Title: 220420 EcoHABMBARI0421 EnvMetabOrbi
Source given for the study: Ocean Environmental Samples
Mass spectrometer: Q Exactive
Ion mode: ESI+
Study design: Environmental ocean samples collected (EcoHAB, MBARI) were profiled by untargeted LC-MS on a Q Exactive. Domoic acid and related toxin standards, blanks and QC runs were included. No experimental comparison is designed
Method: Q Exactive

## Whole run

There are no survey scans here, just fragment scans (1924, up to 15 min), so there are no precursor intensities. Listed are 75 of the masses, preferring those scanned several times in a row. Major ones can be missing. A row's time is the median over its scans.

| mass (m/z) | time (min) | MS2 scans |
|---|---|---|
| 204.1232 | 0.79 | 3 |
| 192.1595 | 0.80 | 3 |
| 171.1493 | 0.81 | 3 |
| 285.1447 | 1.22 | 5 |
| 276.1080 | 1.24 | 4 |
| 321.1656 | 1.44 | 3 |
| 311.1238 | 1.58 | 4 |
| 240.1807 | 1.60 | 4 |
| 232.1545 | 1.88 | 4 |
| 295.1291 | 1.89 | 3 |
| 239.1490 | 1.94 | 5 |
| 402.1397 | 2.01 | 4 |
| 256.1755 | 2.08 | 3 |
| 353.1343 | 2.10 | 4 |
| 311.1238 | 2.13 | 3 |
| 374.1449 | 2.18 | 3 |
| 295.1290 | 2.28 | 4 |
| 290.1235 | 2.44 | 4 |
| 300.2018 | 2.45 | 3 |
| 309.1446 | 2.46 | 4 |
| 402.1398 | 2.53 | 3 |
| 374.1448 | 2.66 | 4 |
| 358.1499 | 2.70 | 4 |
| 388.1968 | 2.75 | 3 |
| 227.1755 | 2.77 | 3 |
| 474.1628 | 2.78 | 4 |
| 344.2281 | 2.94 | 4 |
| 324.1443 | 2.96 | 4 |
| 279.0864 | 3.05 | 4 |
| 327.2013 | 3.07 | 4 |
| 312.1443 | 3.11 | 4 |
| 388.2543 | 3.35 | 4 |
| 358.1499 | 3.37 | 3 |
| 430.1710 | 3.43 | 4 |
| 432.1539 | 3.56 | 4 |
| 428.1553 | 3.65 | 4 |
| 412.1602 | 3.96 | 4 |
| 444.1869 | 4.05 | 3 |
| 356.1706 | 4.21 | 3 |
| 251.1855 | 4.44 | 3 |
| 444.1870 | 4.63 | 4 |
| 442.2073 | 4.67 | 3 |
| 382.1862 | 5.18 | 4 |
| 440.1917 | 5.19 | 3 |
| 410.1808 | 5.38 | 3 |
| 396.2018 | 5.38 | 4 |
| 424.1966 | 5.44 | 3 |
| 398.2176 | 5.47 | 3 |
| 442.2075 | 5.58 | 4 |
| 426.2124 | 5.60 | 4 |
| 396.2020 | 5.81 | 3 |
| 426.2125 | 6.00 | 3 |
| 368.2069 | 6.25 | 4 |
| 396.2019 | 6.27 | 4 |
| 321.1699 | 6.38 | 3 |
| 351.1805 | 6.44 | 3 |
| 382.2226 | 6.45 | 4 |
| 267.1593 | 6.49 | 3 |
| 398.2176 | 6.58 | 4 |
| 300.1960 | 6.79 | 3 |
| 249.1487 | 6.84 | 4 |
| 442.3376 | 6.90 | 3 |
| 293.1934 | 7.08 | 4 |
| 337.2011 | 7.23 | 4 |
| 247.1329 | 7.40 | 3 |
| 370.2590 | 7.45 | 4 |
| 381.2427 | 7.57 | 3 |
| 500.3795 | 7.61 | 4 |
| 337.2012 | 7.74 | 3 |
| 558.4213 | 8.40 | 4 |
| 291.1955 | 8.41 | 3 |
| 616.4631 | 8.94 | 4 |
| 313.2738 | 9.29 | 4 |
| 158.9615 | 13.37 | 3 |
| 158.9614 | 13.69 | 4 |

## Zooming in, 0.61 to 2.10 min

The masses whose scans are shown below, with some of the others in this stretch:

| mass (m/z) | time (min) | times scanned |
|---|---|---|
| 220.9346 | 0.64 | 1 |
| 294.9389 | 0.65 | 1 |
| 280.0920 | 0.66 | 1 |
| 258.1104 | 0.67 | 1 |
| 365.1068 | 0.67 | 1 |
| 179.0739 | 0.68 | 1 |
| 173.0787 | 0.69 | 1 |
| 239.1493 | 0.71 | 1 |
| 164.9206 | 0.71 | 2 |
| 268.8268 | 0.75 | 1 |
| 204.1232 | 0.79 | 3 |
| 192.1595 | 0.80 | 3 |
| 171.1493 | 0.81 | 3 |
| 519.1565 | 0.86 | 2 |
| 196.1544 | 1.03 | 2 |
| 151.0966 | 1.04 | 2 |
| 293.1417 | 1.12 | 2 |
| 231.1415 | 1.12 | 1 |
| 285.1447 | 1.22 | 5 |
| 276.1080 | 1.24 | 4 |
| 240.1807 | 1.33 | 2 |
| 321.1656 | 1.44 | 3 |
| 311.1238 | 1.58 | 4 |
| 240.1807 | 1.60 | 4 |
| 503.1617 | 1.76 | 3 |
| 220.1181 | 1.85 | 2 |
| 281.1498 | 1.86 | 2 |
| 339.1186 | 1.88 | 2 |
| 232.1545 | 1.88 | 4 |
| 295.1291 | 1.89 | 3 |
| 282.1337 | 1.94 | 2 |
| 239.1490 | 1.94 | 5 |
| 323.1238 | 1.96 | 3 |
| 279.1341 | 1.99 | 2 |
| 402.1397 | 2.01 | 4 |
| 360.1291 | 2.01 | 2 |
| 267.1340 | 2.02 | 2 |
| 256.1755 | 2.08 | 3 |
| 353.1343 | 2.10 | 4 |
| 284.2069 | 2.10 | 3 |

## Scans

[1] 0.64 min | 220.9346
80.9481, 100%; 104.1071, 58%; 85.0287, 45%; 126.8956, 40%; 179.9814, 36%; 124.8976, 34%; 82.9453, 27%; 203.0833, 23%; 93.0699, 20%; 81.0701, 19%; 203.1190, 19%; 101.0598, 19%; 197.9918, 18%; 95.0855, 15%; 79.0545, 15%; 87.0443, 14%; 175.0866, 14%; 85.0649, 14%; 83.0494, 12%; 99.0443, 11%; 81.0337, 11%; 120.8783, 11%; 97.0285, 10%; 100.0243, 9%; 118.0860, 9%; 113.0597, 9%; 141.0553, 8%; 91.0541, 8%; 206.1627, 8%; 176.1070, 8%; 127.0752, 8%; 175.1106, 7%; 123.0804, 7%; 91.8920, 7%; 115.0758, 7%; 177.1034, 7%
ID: No annotation.

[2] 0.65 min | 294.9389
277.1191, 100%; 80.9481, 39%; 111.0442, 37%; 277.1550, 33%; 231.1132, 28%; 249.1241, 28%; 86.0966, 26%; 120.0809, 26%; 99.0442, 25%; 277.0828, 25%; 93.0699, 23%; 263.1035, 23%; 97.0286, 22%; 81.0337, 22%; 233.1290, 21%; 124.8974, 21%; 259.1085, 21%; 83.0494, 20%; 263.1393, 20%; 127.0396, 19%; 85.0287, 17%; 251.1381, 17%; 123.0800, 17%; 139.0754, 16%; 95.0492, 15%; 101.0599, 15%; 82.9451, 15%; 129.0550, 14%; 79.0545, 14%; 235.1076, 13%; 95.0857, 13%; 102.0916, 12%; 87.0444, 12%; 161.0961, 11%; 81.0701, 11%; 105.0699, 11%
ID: Reads as salt cluster ion. A better scan would help confirm this. (p = 0.78)

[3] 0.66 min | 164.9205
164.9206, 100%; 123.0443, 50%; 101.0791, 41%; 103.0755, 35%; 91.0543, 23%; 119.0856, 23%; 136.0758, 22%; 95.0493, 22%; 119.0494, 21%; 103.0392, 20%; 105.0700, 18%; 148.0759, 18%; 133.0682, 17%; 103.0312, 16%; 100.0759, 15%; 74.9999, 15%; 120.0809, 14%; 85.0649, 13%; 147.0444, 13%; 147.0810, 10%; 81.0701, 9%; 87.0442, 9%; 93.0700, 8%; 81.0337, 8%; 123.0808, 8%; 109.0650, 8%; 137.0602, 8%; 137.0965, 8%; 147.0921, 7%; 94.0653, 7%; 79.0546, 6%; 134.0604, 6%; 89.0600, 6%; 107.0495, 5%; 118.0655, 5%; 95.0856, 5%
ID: No annotation.

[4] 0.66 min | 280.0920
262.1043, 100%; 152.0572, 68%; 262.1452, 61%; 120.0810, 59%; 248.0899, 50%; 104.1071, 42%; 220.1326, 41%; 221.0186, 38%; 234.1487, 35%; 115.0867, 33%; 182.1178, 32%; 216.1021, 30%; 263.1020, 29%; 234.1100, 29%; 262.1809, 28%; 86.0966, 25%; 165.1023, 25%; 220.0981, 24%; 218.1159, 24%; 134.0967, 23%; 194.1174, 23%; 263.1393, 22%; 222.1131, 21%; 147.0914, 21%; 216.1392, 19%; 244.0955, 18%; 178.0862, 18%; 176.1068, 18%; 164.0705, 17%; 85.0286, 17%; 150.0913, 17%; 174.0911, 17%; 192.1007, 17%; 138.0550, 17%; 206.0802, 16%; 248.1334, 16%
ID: Composition C8H20NNaO6P+; not identified further. A better scan would help confirm this.

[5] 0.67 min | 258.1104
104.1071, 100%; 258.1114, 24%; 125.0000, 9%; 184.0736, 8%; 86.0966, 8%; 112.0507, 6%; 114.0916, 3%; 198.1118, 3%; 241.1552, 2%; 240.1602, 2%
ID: Small ions: 112.0507 C4H6N3O+, 104.1071 C5H14NO+, 86.0966 C5H12N+. Often a marker: 104.1071 (choline); isomers are possible. Candidate ion formulas, none certain: C8H21NO6P+ 0.43. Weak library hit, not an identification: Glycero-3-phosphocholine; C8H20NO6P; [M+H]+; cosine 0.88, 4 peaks.

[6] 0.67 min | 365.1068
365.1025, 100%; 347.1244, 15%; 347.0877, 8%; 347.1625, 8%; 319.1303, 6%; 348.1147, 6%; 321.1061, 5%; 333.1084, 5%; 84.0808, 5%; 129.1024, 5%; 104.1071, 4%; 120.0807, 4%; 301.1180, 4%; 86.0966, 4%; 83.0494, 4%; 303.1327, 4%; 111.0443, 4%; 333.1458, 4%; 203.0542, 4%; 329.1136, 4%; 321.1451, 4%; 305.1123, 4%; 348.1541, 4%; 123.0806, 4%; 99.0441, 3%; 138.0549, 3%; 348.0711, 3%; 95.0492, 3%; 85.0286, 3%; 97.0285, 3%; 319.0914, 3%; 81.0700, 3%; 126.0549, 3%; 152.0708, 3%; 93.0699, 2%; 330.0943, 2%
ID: Reads as metal adduct ion. (p = 0.51)

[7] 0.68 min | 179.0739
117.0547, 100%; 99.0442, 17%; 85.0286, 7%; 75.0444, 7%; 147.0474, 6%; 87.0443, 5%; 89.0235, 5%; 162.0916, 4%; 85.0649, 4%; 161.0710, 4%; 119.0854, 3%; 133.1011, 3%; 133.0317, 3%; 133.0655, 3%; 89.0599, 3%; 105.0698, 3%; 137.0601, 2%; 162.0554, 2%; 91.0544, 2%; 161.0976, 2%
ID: Candidate ion formulas, none certain: C7H15O3S+ 0.84. The first would be C7H14O3S as [M+H]+. Assuming C7H15O3S+: assigned product ions: 147.0474 C6H11O2S+, 117.0547 C5H9O3+, 99.0442 C5H7O2+, 89.0235 C3H5O3+, 87.0443 C4H7O2+, 85.0286 C4H5O2+, 75.0444 C3H7O2+. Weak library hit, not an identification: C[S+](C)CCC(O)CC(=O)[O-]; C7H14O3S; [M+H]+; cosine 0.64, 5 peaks.

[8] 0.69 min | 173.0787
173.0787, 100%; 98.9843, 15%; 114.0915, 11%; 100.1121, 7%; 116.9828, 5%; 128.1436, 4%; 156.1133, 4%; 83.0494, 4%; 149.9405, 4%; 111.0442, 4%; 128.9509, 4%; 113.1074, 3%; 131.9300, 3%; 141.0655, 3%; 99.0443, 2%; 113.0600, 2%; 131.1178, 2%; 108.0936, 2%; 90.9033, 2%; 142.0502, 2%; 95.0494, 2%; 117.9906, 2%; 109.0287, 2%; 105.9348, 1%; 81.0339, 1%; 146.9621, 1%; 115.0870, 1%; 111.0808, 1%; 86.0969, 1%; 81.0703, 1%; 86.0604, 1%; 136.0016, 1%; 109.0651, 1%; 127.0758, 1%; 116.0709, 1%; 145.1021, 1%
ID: Ion formula probably C6H14NaO4+. This spectrum alone may not be enough to confirm it.

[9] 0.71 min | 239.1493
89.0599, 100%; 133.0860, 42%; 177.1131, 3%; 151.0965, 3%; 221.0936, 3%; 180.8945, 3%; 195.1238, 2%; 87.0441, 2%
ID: Likely pentaethylene glycol, OCCOCCOCCOCCOCCO (C10H22O6, [M+H]+). (p = 0.84). Class: Organooxygen compounds.
Assigned peaks:
  133.0860 C6H13O3+ loss of C4H10O3
  89.0599 C4H9O2+ loss of C6H14O4
Structure candidates for C10H22O6 [M+H]+, most likely first:
  pentaethylene glycol, OCCOCCOCCOCCOCCO: 0.84
  other: 0.16

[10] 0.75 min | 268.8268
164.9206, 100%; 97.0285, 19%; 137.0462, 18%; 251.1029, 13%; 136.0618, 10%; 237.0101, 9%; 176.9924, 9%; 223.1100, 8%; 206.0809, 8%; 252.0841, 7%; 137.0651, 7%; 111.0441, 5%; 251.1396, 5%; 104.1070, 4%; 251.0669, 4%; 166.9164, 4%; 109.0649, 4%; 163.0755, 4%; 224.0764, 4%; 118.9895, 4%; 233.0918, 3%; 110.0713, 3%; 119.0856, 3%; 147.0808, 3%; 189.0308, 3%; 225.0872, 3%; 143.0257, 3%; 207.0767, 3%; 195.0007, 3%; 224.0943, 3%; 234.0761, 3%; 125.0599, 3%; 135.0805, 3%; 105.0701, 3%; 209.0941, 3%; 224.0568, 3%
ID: Unassigned.

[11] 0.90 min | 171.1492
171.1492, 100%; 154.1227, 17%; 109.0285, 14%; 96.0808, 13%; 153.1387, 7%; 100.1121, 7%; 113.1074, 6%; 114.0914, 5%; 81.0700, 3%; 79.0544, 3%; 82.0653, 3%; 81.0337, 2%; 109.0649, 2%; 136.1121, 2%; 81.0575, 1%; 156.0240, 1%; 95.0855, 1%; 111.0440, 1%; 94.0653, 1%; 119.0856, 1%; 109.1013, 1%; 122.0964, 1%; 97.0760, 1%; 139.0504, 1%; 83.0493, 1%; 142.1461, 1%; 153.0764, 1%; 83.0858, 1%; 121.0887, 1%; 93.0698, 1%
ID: Likely formula C9H18N2O ([M+H]+, ion C9H19N2O+). (p = 0.79).
Assigned peaks:
  171.1492 precursor
  154.1227 C9H16NO+ loss of NH3
  153.1387 C9H17N2+ loss of H2O
  136.1121 C9H14N+ loss of H2O + NH3
  122.0964 C8H12N+
  114.0914 C6H12NO+ loss of C3H7N
  113.1074 C6H13N2+ loss of C3H6O
  109.1013 C8H13+ loss of CH6N2O
  100.1121 C6H14N+ loss of C3H5NO
  97.0760 C5H9N2+ loss of C4H10O
  96.0808 C6H10N+ loss of C3H9NO
  95.0855 C7H11+ loss of C2H8N2O
  94.0653 C6H8N+
  83.0493 C5H7O+ loss of C4H12N2
  82.0653 C5H8N+ loss of C4H11NO
  81.0700 C6H9+ loss of C3H10N2O
  81.0337 C5H5O+
  79.0544 C6H7+

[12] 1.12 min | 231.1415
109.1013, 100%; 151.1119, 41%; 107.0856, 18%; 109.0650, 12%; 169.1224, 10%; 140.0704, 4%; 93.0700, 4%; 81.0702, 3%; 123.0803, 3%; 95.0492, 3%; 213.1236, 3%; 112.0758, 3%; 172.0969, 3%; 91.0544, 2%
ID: Ion formula probably C12H23O2S+. This spectrum alone may not be enough to confirm it. (p = 0.83).
Assigned peaks:
  169.1224 C10H17O2+ loss of C2H6S
  151.1119 C10H15O+
  109.1013 C8H13+ loss of C4H10O2S
  109.0650 C7H9O+
  107.0856 C8H11+

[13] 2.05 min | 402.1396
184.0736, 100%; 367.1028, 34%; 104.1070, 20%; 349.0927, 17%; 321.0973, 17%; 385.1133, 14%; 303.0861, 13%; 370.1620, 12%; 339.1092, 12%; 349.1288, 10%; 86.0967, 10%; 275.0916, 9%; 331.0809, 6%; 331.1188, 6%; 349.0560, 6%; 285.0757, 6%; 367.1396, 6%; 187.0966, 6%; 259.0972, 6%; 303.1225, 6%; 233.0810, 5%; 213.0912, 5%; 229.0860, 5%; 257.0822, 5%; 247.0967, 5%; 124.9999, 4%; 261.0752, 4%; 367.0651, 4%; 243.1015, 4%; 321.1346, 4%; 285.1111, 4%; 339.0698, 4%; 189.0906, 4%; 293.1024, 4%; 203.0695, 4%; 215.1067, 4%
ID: Neutral losses: NH3 to 385.1133, H2O + NH3 to 367.1028. Candidate ion formulas, none certain: C17H24NO10+ 0.89. Assuming C17H24NO10+: peaks explained: 385.1133 C17H21O10+, 367.1028 C17H19O9+, 349.0927 C17H17O8+, 331.0809 C17H15O7+, 321.0973 C16H17O7+, 303.0861 C16H15O6+, 285.0757 C16H13O5+, 275.0916 C15H15O5+, 261.0752 C14H13O5+, 259.0972 C15H15O4+, 247.0967 C14H15O4+, 243.1015 C15H15O3+, 233.0810 C13H13O4+, 229.0860 C14H13O3+, 213.0912 C14H13O2+, 187.0966 C9H15O4+.

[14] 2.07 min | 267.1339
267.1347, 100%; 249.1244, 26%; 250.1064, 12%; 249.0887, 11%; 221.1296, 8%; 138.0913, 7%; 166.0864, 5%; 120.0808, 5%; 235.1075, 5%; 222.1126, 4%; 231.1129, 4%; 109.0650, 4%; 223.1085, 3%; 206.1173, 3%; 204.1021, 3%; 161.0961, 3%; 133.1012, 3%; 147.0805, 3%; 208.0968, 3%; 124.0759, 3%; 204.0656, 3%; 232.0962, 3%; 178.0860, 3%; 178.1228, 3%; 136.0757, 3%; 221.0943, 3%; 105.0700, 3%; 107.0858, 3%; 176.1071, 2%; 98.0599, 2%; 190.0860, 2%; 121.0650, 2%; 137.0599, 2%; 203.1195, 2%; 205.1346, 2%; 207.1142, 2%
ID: Composition C13H19N2O4+; not identified further. (p = 0.95).
Assigned peaks:
  267.1347 precursor
  249.1244 C13H17N2O3+ loss of H2O
  235.1075 C12H15N2O3+ loss of CH4O
  232.0962 C13H14NO3+ loss of H2O + NH3
  231.1129 C13H15N2O2+ loss of 2 H2O
  223.1085 C11H15N2O3+ loss of C2H4O
  222.1126 C12H16NO3+ loss of CH3NO
  221.1296 C12H17N2O2+ loss of CH2O2
  208.0968 C11H14NO3+ loss of C2H5NO
  206.1173 C12H16NO2+ loss of CH3NO2
  205.1346 C12H17N2O+ loss of CH2O3
  204.1021 C12H14NO2+ loss of CH5NO2
  204.0656 C11H10NO3+
  190.0860 C11H12NO2+ loss of C2H7NO2
  178.1228 C11H16NO+ loss of C2H3NO3
  178.0860 C10H12NO2+ loss of C3H7NO2
  176.1071 C11H14NO+ loss of C2H5NO3
  166.0864 C9H12NO2+ loss of C4H7NO2
  161.0961 C11H13O+ loss of C2H6N2O3
  147.0805 C10H11O+ loss of C3H8N2O3
  138.0913 C8H12NO+ loss of C5H7NO3
  137.0599 C8H9O2+ loss of C5H10N2O2
  136.0757 C8H10NO+ loss of C5H9NO3
  133.1012 C10H13+ loss of C3H6N2O4
  124.0759 C7H10NO+ loss of C6H9NO3
  121.0650 C8H9O+ loss of C5H10N2O3
  120.0808 C8H10N+ loss of C5H9NO4
  109.0650 C7H9O+ loss of C6H10N2O3
  107.0858 C8H11+ loss of C5H8N2O4
  105.0700 C8H9+ loss of C5H10N2O4
  98.0599 C5H8NO+ loss of C8H11NO3

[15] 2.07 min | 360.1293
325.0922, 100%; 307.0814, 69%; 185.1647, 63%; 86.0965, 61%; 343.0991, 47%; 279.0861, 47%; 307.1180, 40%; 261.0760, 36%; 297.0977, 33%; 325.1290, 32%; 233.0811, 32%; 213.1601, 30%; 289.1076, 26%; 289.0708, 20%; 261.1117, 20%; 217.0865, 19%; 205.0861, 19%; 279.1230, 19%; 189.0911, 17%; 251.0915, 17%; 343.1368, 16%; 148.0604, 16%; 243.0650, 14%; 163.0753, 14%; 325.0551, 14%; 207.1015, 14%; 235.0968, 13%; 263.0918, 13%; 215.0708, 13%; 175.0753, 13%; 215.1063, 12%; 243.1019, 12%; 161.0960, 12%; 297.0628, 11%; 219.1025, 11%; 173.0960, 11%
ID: Composition C15H22NO9+; not identified further. (p = 0.99).
Assigned peaks:
  325.0922 C15H17O8+ loss of H2O + NH3
  307.0814 C15H15O7+ loss of 2 H2O + NH3
  297.0977 C14H17O7+ loss of CH5NO2
  289.0708 C15H13O6+
  279.0861 C14H15O6+
  263.0918 C14H15O5+
  261.0760 C14H13O5+
  251.0915 C13H15O5+ loss of C2H7NO4
  243.0650 C14H11O4+
  235.0968 C13H15O4+ loss of C2H7NO5
  233.0811 C13H13O4+
  219.1025 C13H15O3+ loss of C2H7NO6
  217.0865 C13H13O3+
  215.1063 C14H15O2+
  215.0708 C13H11O3+
  207.1015 C12H15O3+ loss of C3H7NO6
  205.0861 C12H13O3+ loss of C3H9NO6
  189.0911 C12H13O2+ loss of C3H9NO7
  175.0753 C11H11O2+ loss of C4H11NO7
  173.0960 C12H13O+ loss of C3H9NO8
  163.0753 C10H11O2+ loss of C5H11NO7
  161.0960 C11H13O+ loss of C4H9NO8

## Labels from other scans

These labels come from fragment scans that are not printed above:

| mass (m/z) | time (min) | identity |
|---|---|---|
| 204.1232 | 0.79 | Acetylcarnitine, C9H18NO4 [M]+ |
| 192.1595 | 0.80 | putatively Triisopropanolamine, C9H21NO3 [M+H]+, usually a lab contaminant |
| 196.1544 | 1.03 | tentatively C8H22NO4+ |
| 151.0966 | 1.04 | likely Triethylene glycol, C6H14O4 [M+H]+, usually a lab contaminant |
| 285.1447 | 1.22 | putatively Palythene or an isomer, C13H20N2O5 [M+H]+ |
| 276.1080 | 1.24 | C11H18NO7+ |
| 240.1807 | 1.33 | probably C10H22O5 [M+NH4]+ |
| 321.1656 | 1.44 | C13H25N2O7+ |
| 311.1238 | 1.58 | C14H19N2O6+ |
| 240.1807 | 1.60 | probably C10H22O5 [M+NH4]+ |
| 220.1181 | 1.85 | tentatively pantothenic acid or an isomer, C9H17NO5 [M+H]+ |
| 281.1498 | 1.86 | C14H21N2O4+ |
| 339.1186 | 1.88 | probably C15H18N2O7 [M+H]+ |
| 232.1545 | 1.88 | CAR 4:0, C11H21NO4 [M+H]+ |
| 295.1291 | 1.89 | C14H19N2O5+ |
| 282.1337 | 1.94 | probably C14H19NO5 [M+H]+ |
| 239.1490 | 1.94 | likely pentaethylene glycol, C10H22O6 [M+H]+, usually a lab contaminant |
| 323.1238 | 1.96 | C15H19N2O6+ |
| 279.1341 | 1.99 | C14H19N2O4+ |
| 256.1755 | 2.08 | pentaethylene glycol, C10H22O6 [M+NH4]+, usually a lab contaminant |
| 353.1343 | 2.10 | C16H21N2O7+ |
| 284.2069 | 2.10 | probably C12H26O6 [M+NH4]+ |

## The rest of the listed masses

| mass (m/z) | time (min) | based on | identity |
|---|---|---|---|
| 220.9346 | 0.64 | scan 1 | not assigned |
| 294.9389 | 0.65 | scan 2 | probably a salt cluster ion |
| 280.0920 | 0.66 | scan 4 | probably C8H20NNaO6P+ |
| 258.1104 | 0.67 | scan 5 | not assigned |
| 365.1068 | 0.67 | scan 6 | probably a metal adduct ion |
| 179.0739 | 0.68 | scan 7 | not assigned |
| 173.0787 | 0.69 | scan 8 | tentatively C6H14NaO4+ |
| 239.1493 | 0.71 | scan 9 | likely pentaethylene glycol, C10H22O6 [M+H]+, usually a lab contaminant |
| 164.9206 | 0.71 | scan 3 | not assigned |
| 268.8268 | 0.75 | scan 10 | not assigned |
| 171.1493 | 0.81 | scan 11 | probably C9H18N2O [M+H]+ |
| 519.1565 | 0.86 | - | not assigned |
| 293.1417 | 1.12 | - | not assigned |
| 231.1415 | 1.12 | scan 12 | tentatively C12H23O2S+ |
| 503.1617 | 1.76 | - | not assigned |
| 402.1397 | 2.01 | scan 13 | not assigned |
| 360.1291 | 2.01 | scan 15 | C15H22NO9+ |
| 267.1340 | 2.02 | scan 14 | C13H19N2O4+ |